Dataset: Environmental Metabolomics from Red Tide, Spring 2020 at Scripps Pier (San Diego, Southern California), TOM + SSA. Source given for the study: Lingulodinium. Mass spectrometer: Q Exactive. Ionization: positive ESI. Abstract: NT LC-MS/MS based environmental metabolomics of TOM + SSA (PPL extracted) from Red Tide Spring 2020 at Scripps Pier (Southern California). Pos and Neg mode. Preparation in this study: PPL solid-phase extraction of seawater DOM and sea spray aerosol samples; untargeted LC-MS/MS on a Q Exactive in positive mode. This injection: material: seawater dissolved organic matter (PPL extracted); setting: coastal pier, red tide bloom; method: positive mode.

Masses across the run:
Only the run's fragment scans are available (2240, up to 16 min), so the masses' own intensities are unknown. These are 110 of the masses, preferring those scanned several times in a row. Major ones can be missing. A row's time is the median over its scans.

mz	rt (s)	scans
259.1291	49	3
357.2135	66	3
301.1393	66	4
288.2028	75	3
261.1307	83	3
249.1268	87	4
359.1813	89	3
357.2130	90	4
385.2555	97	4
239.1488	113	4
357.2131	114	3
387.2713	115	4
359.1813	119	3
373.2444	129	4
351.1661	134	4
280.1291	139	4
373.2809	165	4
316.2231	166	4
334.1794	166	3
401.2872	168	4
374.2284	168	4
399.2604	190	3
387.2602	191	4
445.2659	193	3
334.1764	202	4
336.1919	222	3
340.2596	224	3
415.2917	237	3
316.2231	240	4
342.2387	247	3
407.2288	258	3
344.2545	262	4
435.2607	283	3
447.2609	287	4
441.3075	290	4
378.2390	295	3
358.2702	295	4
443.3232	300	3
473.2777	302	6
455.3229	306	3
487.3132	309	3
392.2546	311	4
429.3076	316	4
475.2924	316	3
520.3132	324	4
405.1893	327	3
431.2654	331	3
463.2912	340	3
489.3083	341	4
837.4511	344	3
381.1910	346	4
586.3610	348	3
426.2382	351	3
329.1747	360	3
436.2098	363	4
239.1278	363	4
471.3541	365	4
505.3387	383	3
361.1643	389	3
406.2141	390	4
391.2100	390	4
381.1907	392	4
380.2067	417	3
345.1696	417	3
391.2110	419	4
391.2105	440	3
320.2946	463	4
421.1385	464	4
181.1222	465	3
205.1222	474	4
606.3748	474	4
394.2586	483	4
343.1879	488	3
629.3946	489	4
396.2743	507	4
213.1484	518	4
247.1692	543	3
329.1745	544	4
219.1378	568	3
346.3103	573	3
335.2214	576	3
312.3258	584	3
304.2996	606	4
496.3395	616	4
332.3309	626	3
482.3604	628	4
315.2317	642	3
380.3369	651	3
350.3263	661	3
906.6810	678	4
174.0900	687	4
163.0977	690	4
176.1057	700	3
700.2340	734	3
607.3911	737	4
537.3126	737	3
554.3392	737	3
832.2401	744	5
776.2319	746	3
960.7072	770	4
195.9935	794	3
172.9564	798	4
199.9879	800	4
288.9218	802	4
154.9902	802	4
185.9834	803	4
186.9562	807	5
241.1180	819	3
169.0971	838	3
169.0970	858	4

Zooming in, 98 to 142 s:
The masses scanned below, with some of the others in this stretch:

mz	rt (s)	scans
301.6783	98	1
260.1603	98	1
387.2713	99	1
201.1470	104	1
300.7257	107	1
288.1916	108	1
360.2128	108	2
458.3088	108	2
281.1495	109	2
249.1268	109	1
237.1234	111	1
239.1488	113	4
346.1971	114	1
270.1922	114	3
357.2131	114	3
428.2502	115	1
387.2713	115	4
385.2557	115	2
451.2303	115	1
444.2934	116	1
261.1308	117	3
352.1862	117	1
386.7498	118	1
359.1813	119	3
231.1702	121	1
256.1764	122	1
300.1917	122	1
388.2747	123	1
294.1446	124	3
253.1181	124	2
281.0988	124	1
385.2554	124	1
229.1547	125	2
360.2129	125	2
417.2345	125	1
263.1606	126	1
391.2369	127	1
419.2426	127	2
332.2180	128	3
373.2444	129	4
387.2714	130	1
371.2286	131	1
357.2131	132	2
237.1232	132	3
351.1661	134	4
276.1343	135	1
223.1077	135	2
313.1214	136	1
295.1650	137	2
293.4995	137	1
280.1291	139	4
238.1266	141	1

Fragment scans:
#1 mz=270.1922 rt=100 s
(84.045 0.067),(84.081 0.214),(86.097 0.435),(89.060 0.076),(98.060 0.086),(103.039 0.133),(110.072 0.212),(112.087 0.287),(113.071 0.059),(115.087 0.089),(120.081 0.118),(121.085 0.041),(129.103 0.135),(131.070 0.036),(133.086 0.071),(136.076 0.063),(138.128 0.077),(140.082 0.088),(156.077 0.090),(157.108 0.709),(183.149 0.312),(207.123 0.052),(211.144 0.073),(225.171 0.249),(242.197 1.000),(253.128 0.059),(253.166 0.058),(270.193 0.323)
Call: Composition C12H24N5O2+; not identified further.
Fragment ions:
- 84.045 = C4H6NO+
- 84.081 = C5H10N+
- 86.097 = C5H12N+
- 98.060 = C5H8NO+
- 110.072 = C5H8N3+
- 112.087 = C5H10N3+
- 113.071 = C5H9N2O+
- 115.087 = C5H11N2O+
- 136.076 = C8H10NO+
- 138.128 = C9H16N+
- 140.082 = C6H10N3O+
- 156.077 = C6H10N3O2+
- 157.108 = C6H13N4O+
- 183.149 = C10H19N2O+
- 211.144 = C11H19N2O2+
- 225.171 = C11H21N4O+
- 242.197 = C11H24N5O+
- 253.166 = C12H21N4O2+
- 270.193 = C12H24N5O2+ precursor

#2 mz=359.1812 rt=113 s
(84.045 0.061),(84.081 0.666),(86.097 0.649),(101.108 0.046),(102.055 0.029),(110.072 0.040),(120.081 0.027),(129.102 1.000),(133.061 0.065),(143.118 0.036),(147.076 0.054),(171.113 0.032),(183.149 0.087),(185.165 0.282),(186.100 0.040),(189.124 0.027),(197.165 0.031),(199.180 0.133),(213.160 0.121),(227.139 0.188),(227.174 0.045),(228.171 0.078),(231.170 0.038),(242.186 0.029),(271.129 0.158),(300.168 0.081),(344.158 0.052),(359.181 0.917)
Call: Tentative composition C16H27N2O7+. This scan alone may not settle the call.
Fragment ions:
- 84.045 = C4H6NO+
- 84.081 = C5H10N+
- 86.097 = C5H12N+
- 101.108 = C5H13N2+
- 133.061 = C4H9N2O3+
- 147.076 = C5H11N2O3+
- 183.149 = C10H19N2O+
- 185.165 = C10H21N2O+
- 199.180 = C11H23N2O+
- 213.160 = C11H21N2O2+
- 227.139 = C11H19N2O3+
- 271.129 = C12H19N2O5+
- 359.181 = C16H27N2O7+ precursor

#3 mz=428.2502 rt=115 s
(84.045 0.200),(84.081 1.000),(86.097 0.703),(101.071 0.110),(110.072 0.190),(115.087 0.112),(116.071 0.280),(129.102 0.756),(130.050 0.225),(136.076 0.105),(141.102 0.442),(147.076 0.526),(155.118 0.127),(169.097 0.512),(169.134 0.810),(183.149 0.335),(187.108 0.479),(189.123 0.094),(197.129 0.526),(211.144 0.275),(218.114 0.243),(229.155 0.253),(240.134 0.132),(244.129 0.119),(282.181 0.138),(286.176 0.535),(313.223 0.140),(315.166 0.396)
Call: Tentative composition C19H34N5O6+. This ion alone may not settle the call.
Fragment ions:
- 84.045 = C4H6NO+
- 84.081 = C5H10N+
- 86.097 = C5H12N+
- 101.071 = C4H9N2O+
- 110.072 = C5H8N3+
- 115.087 = C5H11N2O+
- 116.071 = C5H10NO2+
- 130.050 = C5H8NO3+
- 136.076 = C8H10NO+
- 141.102 = C7H13N2O+
- 147.076 = C5H11N2O3+
- 155.118 = C8H15N2O+
- 169.097 = C8H13N2O2+
- 169.134 = C9H17N2O+
- 183.149 = C10H19N2O+
- 187.108 = C8H15N2O3+
- 189.123 = C8H17N2O3+
- 197.129 = C10H17N2O2+
- 211.144 = C11H19N2O2+
- 218.114 = C8H16N3O4+
- 229.155 = C11H21N2O3+
- 240.134 = C11H18N3O3+
- 244.129 = C10H18N3O4+
- 282.181 = C14H24N3O3+
- 286.176 = C13H24N3O4+
- 313.223 = C15H29N4O3+
- 315.166 = C13H23N4O5+

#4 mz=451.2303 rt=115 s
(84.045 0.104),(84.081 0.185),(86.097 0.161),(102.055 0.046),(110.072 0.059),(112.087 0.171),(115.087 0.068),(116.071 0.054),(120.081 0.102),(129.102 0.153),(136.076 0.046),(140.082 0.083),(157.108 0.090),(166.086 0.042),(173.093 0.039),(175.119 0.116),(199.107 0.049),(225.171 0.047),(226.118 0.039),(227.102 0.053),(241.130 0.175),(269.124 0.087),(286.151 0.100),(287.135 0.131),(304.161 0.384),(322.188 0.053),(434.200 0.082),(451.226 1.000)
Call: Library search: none. Ranked ion formulas (unconfirmed): C20H31N6O6+, score 0.23. Losses from the precursor: C5H7NO3 to 322.188. Small ions: 173.093 C7H13N2O3+, 157.108 C6H13N4O+, 140.082 C6H10N3O+, 136.076 C8H10NO+, 116.071 C5H10NO2+, 115.087 C5H11N2O+, 112.087 C5H10N3+, 110.072 C5H8N3+, 102.055 C4H8NO2+, 86.097 C5H12N+, 84.081 C5H10N+, 84.045 C4H6NO+. Often a marker: 110.072 (histidine immonium), 86.097 (leucine or isoleucine immonium), 84.081 (lysine or pipecolate immonium); isomers are possible.

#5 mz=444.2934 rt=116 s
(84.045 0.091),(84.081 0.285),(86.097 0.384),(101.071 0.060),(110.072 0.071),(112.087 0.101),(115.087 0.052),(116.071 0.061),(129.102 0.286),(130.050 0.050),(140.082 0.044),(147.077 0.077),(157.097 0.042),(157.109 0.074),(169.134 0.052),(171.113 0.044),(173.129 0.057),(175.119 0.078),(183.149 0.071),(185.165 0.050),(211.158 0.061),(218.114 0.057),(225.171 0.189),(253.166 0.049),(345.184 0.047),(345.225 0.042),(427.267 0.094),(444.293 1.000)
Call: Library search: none. No formula scored well. Losses from the precursor: NH3 to 427.267. Small ions: 173.129 C8H17N2O2+, 171.113 C8H15N2O2+, 169.134 C9H17N2O+, 157.109 C6H13N4O+, 157.097 C7H13N2O2+, 147.077 C5H11N2O3+, 140.082 C6H10N3O+, 130.050 C5H8NO3+, 116.071 C5H10NO2+, 115.087 C5H11N2O+, 112.087 C5H10N3+, 110.072 C5H8N3+, 101.071 C4H9N2O+, 86.097 C5H12N+, 84.081 C5H10N+, 84.045 C4H6NO+. Often a marker: 110.072 (histidine immonium), 86.097 (leucine or isoleucine immonium), 84.081 (lysine or pipecolate immonium); isomers are possible.

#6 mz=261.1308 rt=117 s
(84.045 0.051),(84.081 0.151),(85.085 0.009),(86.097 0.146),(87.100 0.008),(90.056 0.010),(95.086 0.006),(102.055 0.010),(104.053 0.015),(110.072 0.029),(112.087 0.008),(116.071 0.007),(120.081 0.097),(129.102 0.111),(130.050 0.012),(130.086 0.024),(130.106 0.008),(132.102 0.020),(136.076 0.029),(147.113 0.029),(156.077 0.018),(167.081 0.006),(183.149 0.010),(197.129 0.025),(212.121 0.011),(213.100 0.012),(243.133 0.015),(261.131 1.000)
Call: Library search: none. No formula scored well. Small ions: 156.077 C6H10N3O2+, 136.076 C8H10NO+, 132.102 C6H14NO2+, 130.086 C6H12NO2+, 112.087 C5H10N3+, 110.072 C5H8N3+, 102.055 C4H8NO2+, 90.056 C3H8NO2+, 86.097 C5H12N+, 84.081 C5H10N+, 84.045 C4H6NO+. Often a marker: 136.076 (tyrosine immonium), 110.072 (histidine immonium), 86.097 (leucine or isoleucine immonium); isomers are possible.

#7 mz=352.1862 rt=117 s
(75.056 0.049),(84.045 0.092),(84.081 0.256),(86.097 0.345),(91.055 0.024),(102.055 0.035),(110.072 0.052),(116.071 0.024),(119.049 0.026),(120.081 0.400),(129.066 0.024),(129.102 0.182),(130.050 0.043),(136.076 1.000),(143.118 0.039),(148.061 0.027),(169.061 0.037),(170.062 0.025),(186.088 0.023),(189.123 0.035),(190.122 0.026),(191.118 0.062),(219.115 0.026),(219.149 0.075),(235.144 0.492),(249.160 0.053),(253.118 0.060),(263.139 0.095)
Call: [M+H]+ of C17H25N3O5; a weak lead is Tyr-Val-Ala, CC(NC(=O)C(NC(=O)C(N)Cc1ccc(O)cc1)C(C)C)C(=O)O or something close to it.
Chance of each structure for C17H25N3O5 [M+H]+:
- Tyr-Val-Ala, CC(NC(=O)C(NC(=O)C(N)Cc1ccc(O)cc1)C(C)C)C(=O)O, p=13%
- Tyr-Ala-Val, CC(NC(=O)C(N)Cc1ccc(O)cc1)C(=O)NC(C(=O)O)C(C)C, p=12%
- Val-Tyr-Ala, CC(NC(=O)C(Cc1ccc(O)cc1)NC(=O)C(N)C(C)C)C(=O)O, p=3%
- none of these, p=72%
Fragment ions:
- 75.056 = C2H7N2O+
- 84.045 = C4H6NO+
- 84.081 = C5H10N+
- 86.097 = C5H12N+
- 110.072 = C5H8N3+
- 130.050 = C5H8NO3+
- 136.076 = C8H10NO+
- 191.118 = C11H15N2O+
- 219.149 = C13H19N2O+
- 235.144 = C13H19N2O2+
- 249.160 = C14H21N2O2+
- 253.118 = C12H17N2O4+
- 263.139 = C14H19N2O3+

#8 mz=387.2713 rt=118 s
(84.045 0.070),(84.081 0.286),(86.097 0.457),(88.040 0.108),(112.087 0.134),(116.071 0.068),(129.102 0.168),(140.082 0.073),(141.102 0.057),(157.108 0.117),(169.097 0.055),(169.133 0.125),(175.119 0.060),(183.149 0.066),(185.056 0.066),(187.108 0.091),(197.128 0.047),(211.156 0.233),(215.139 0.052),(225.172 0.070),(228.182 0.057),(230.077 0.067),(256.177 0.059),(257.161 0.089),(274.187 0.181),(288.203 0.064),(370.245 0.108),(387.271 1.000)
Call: [M+H]+ of C17H34N6O4; a weak lead is isoleucylvalylarginine, CCC(C)C(N)C(=O)NC(C(=O)NC(CCCN=C(N)N)C(=O)O)C(C)C or something close to it.
Fragment ions:
- 84.045 = C4H6NO+
- 84.081 = C5H10N+
- 86.097 = C5H12N+
- 88.040 = C3H6NO2+
- 112.087 = C5H10N3+
- 116.071 = C5H10NO2+
- 140.082 = C6H10N3O+
- 141.102 = C7H13N2O+
- 157.108 = C6H13N4O+
- 169.097 = C8H13N2O2+
- 169.133 = C9H17N2O+
- 175.119 = C6H15N4O2+
- 183.149 = C10H19N2O+
- 185.056 = C7H9N2O4+
- 187.108 = C8H15N2O3+
- 197.128 = C10H17N2O2+
- 211.156 = C10H19N4O+
- 215.139 = C10H19N2O3+
- 225.172 = C11H21N4O+
- 228.182 = C10H22N5O+
- 256.177 = C11H22N5O2+
- 257.161 = C11H21N4O3+
- 274.187 = C11H24N5O3+
- 288.203 = C12H26N5O3+
- 370.245 = C17H32N5O4+
- 387.271 = C17H35N6O4+ precursor

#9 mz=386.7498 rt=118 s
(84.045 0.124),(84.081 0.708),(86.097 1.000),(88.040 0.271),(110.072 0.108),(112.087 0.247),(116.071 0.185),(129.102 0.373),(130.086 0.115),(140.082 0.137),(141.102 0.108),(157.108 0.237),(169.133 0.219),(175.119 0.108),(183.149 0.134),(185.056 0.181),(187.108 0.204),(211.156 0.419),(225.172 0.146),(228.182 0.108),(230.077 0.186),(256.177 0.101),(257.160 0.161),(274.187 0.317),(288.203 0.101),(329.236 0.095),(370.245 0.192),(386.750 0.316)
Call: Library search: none. No formula scored well. Small ions: 169.133 C9H17N2O+, 157.108 C6H13N4O+, 141.102 C7H13N2O+, 140.082 C6H10N3O+, 130.086 C6H12NO2+, 116.071 C5H10NO2+, 112.087 C5H10N3+, 110.072 C5H8N3+, 88.040 C3H6NO2+, 86.097 C5H12N+, 84.081 C5H10N+, 84.045 C4H6NO+. Often a marker: 86.097 (leucine or isoleucine immonium), 84.081 (lysine or pipecolate immonium); isomers are possible.

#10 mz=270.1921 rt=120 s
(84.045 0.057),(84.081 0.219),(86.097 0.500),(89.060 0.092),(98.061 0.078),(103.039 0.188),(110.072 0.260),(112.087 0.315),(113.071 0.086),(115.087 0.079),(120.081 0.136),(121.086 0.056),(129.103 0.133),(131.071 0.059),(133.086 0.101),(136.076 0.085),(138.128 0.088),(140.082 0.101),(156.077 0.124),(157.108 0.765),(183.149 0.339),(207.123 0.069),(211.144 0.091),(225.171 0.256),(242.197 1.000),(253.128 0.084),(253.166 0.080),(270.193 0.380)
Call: Likely formula C12H23N5O2 ([M+H]+, ion C12H24N5O2+).
Fragment ions:
- 84.045 = C4H6NO+
- 84.081 = C5H10N+
- 86.097 = C5H12N+
- 98.061 = C5H8NO+
- 110.072 = C5H8N3+
- 112.087 = C5H10N3+
- 113.071 = C5H9N2O+
- 115.087 = C5H11N2O+
- 136.076 = C8H10NO+
- 138.128 = C9H16N+
- 140.082 = C6H10N3O+
- 156.077 = C6H10N3O2+
- 157.108 = C6H13N4O+
- 183.149 = C10H19N2O+
- 211.144 = C11H19N2O2+
- 225.171 = C11H21N4O+
- 242.197 = C11H24N5O+
- 253.166 = C12H21N4O2+
- 270.193 = C12H24N5O2+ precursor

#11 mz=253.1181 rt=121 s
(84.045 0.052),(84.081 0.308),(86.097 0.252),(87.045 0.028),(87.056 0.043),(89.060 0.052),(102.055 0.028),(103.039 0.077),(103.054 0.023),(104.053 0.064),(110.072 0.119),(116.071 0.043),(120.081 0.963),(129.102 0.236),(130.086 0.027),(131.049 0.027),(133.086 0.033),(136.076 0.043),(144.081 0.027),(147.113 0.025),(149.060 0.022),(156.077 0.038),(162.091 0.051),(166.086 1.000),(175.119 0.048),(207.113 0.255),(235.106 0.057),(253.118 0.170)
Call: [M+H]+ of C12H16N2O4. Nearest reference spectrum Ser-phe, NC(CO)C(=O)NC(Cc1ccccc1)C(=O)O; the fit is partial, so an isomer is as likely.
Fragment ions:
- 84.045 = C4H6NO+
- 84.081 = C5H10N+
- 86.097 = C5H12N+
- 87.056 = C3H7N2O+
- 130.086 = C6H12NO2+
- 131.049 = C9H7O+
- 136.076 = C8H10NO+
- 144.081 = C10H10N+
- 149.060 = C9H9O2+
- 162.091 = C10H12NO+
- 166.086 = C9H12NO2+
- 207.113 = C11H15N2O2+
- 253.118 = C12H17N2O4+ precursor

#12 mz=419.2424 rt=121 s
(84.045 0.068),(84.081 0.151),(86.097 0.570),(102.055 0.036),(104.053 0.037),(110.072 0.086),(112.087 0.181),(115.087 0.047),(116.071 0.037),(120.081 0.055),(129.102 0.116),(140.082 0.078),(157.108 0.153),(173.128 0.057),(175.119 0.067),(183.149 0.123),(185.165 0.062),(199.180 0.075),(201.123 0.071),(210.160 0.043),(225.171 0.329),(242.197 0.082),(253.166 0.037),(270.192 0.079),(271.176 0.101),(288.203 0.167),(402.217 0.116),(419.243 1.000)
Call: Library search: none. Ranked ion formulas (unconfirmed): C17H35N6O4S+, score 0.18. Losses from the precursor: NH3 to 402.217. Small ions: 173.128 C8H17N2O2+, 157.108 C6H13N4O+, 140.082 C6H10N3O+, 116.071 C5H10NO2+, 115.087 C5H11N2O+, 112.087 C5H10N3+, 110.072 C5H8N3+, 102.055 C4H8NO2+, 86.097 C5H12N+, 84.081 C5H10N+, 84.045 C4H6NO+. Often a marker: 110.072 (histidine immonium), 86.097 (leucine or isoleucine immonium), 84.081 (lysine or pipecolate immonium); isomers are possible.

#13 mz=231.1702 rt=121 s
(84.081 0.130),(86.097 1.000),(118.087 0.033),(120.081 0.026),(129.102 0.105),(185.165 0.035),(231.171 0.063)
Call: [M+H]+ of C11H22N2O3; a weak lead is H-Ile-Val-OH, CCC(C)C(N)C(=O)NC(C(=O)O)C(C)C or something close to it.
Fragment ions:
- 84.081 = C5H10N+
- 86.097 = C5H12N+
- 231.171 = C11H23N2O3+ precursor

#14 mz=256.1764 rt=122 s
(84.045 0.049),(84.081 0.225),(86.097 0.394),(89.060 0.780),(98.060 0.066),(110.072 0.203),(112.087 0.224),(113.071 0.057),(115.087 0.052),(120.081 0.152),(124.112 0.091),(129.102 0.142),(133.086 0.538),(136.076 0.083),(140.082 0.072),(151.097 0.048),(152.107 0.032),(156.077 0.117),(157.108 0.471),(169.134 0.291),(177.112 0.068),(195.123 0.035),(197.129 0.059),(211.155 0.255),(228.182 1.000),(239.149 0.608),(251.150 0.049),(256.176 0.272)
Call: Tentative composition C10H26NO6+.

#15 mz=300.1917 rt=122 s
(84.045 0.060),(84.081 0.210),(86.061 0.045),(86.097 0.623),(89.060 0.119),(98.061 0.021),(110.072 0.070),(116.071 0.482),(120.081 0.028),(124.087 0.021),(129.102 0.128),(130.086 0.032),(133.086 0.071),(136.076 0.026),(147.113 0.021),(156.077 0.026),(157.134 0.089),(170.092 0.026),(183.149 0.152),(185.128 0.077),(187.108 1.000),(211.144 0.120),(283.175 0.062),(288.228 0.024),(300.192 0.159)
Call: Likely formula C14H25N3O4 ([M+H]+, ion C14H26N3O4+).
Fragment ions:
- 84.045 = C4H6NO+
- 84.081 = C5H10N+
- 86.061 = C4H8NO+
- 86.097 = C5H12N+
- 110.072 = C5H8N3+
- 116.071 = C5H10NO2+
- 157.134 = C8H17N2O+
- 183.149 = C10H19N2O+
- 185.128 = C9H17N2O2+
- 187.108 = C8H15N2O3+
- 211.144 = C11H19N2O2+
- 300.192 = C14H26N3O4+ precursor

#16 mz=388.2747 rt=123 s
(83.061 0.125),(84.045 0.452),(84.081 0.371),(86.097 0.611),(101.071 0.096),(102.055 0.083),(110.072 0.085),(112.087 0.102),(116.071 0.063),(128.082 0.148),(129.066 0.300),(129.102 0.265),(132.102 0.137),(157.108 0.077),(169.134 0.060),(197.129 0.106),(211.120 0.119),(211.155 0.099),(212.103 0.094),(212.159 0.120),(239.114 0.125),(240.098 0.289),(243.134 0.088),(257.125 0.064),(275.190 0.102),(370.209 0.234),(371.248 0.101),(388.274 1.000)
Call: Likely formula C17H34N6O4 ([M+H]+, ion C17H35N6O4+). The selected precursor is its M+1 isotope peak.

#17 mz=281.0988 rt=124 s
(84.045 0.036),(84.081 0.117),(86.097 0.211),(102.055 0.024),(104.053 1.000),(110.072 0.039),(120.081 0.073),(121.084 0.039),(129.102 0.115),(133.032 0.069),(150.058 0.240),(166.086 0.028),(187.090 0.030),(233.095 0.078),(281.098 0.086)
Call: [M+H]+ of C10H20N2O3S2; probably H-met-met-oh, CSCCC(N)C(=O)NC(CCSC)C(=O)O or a near isomer.
Fragment ions:
- 84.081 = C5H10N+
- 86.097 = C5H12N+
- 104.053 = C4H10NS+
- 133.032 = C5H9O2S+
- 150.058 = C5H12NO2S+
- 233.095 = C9H17N2O3S+
- 281.098 = C10H21N2O3S2+ precursor

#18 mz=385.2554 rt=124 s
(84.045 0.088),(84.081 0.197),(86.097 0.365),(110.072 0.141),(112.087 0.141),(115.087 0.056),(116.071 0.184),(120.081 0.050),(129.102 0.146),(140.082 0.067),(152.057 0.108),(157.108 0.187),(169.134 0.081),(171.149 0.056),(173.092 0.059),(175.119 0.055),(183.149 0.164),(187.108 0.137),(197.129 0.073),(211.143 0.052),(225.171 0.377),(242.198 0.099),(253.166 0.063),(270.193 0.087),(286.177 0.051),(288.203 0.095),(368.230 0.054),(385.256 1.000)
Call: [M+H]+ of C17H32N6O4; a weak lead is Arg-Ile-Pro, CCC(C)C(NC(=O)C(N)CCCN=C(N)N)C(=O)N1CCCC1C(=O)O or something close to it.
Chance of each structure for C17H32N6O4 [M+H]+:
- Arg-Ile-Pro, CCC(C)C(NC(=O)C(N)CCCN=C(N)N)C(=O)N1CCCC1C(=O)O, p=11%
- Arg-Leu-Pro, CC(C)CC(NC(=O)C(N)CCCN=C(N)N)C(=O)N1CCCC1C(=O)O, p=3%
- none of these, p=86%
Fragment ions:
- 84.045 = C4H6NO+
- 84.081 = C5H10N+
- 86.097 = C5H12N+
- 110.072 = C5H8N3+
- 112.087 = C5H10N3+
- 115.087 = C5H11N2O+
- 116.071 = C5H10NO2+
- 140.082 = C6H10N3O+
- 152.057 = C5H6N5O+
- 157.108 = C6H13N4O+
- 169.134 = C9H17N2O+
- 171.149 = C9H19N2O+
- 173.092 = C7H13N2O3+
- 175.119 = C6H15N4O2+
- 183.149 = C10H19N2O+
- 187.108 = C8H15N2O3+
- 197.129 = C10H17N2O2+
- 211.143 = C9H17N5O+•
- 225.171 = C11H21N4O+
- 242.198 = C11H24N5O+
- 253.166 = C12H21N4O2+
- 270.193 = C12H24N5O2+
- 286.177 = C13H24N3O4+
- 288.203 = C12H26N5O3+
- 368.230 = C17H30N5O4+
- 385.256 = C17H33N6O4+ precursor

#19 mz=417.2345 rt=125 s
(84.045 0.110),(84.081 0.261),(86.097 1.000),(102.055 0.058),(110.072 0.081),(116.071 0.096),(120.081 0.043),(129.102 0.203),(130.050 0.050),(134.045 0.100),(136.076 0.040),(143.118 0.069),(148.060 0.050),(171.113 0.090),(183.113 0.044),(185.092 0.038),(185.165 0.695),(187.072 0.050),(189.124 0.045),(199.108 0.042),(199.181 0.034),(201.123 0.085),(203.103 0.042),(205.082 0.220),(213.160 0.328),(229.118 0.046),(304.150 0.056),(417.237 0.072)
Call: Likely formula C18H32N4O7 ([M+H]+, ion C18H33N4O7+).
Fragment ions:
- 84.045 = C4H6NO+
- 84.081 = C5H10N+
- 86.097 = C5H12N+
- 102.055 = C4H8NO2+
- 110.072 = C5H8N3+
- 116.071 = C5H10NO2+
- 130.050 = C5H8NO3+
- 134.045 = C4H8NO4+
- 143.118 = C7H15N2O+
- 148.060 = C5H10NO4+
- 171.113 = C8H15N2O2+
- 183.113 = C9H15N2O2+
- 185.165 = C10H21N2O+
- 187.072 = C7H11N2O4+
- 189.124 = C8H17N2O3+
- 199.108 = C9H15N2O3+
- 201.123 = C9H17N2O3+
- 203.103 = C8H15N2O4+
- 205.082 = C7H13N2O5+
- 213.160 = C11H21N2O2+
- 229.118 = C10H17N2O4+
- 304.150 = C12H22N3O6+
- 417.237 = C18H33N4O7+ precursor

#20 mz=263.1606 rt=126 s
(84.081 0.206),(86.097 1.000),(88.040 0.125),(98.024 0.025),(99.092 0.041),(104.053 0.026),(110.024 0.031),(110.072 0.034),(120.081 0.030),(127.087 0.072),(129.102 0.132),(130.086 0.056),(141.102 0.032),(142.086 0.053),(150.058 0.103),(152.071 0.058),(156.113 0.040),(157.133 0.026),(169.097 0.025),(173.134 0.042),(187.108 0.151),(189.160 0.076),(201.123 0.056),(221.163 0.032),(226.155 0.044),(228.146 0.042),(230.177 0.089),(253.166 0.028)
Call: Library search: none. Ranked ion formulas (unconfirmed): C11H23N2O5+, score 0.12. Small ions: 142.086 C7H12NO2+, 130.086 C6H12NO2+, 127.087 C6H11N2O+, 88.040 C3H6NO2+, 86.097 C5H12N+, 84.081 C5H10N+. Often a marker: 86.097 (leucine or isoleucine immonium), 84.081 (lysine or pipecolate immonium); isomers are possible.

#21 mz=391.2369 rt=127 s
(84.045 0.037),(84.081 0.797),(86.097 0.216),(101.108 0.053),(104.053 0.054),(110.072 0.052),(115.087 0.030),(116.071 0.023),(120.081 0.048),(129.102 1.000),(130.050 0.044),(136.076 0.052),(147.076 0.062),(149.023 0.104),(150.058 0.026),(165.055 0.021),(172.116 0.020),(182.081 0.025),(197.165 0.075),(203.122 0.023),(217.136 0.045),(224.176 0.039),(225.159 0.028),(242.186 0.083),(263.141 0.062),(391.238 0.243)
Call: [M+H]+ of C17H34N4O4S; a weak lead is Leu-Lys-Met, CSCCC(NC(=O)C(CCCCN)NC(=O)C(N)CC(C)C)C(=O)O or something close to it. Class: Polypeptides.
Fragment ions:
- 84.081 = C5H10N+
- 86.097 = C5H12N+
- 101.108 = C5H13N2+
- 104.053 = C4H10NS+
- 110.072 = C5H8N3+
- 130.050 = C5H8NO3+
- 136.076 = C8H10NO+
- 147.076 = C5H11N2O3+
- 149.023 = C8H5O3+
- 197.165 = C11H21N2O+
- 242.186 = C12H24N3O2+
- 391.238 = C17H35N4O4S+ precursor

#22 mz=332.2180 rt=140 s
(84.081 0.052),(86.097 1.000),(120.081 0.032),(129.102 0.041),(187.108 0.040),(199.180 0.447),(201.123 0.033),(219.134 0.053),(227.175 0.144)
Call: Likely formula C15H29N3O5 ([M+H]+, ion C15H30N3O5+).
Chance of each structure for C15H29N3O5 [M+H]+:
- Ile-Ile-Ser, CCC(C)C(N)C(=O)NC(C(=O)NC(CO)C(=O)O)C(C)CC, p=9%
- Ile-Leu-Ser, CCC(C)C(N)C(=O)NC(CC(C)C)C(=O)NC(CO)C(=O)O, p=8%
- Leu-Ile-Ser, CCC(C)C(NC(=O)C(N)CC(C)C)C(=O)NC(CO)C(=O)O, p=7%
- Leu-Leu-Ser, CC(C)CC(N)C(=O)NC(CC(C)C)C(=O)NC(CO)C(=O)O, p=5%
- none of these, p=71%
Fragment ions:
- 84.081 = C5H10N+
- 86.097 = C5H12N+
- 187.108 = C8H15N2O3+
- 199.180 = C11H23N2O+
- 219.134 = C9H19N2O4+
- 227.175 = C12H23N2O2+

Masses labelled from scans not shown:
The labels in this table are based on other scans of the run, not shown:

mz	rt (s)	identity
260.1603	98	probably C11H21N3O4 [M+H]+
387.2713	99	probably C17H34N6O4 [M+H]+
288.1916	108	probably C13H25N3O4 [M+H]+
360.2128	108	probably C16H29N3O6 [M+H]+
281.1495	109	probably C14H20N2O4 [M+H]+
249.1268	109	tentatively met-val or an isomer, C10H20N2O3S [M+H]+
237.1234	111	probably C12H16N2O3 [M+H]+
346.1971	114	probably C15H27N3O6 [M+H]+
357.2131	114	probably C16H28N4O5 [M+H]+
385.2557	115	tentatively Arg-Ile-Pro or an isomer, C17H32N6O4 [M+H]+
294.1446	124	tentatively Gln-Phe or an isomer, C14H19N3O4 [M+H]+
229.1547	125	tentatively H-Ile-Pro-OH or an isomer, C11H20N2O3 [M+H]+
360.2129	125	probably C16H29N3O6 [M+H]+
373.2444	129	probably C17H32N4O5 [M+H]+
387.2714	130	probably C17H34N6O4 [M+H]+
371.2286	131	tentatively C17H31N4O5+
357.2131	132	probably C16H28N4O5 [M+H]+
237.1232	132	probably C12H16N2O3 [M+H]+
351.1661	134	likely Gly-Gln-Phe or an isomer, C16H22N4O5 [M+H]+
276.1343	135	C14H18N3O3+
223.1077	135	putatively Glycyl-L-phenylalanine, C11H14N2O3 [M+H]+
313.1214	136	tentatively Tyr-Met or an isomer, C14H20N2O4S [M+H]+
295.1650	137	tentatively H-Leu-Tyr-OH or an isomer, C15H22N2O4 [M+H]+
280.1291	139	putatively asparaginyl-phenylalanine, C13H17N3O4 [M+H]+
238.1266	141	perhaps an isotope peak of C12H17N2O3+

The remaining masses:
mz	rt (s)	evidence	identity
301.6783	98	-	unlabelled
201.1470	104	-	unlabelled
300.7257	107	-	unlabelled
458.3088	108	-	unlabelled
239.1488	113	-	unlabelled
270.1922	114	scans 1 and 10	probably C12H23N5O2 [M+H]+
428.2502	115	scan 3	tentatively C19H34N5O6+
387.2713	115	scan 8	tentatively isoleucylvalylarginine or an isomer, C17H34N6O4 [M+H]+
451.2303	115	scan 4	unlabelled
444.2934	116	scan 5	unlabelled
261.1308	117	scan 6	unlabelled
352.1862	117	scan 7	tentatively Tyr-Val-Ala or an isomer, C17H25N3O5 [M+H]+
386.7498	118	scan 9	unlabelled
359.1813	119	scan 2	tentatively C16H27N2O7+
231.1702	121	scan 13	tentatively H-Ile-Val-OH or an isomer, C11H22N2O3 [M+H]+
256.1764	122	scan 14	tentatively C10H26NO6+
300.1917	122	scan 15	probably C14H25N3O4 [M+H]+
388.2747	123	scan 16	perhaps an isotope peak of C17H35N6O4+
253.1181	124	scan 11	tentatively Ser-phe or an isomer, C12H16N2O4 [M+H]+
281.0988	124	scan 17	likely H-met-met-oh or an isomer, C10H20N2O3S2 [M+H]+
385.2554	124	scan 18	tentatively Arg-Ile-Pro or an isomer, C17H32N6O4 [M+H]+
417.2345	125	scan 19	probably C18H32N4O7 [M+H]+
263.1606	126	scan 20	unlabelled
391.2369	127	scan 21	tentatively Leu-Lys-Met or an isomer, C17H34N4O4S [M+H]+
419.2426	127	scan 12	unlabelled
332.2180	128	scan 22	probably C15H29N3O5 [M+H]+
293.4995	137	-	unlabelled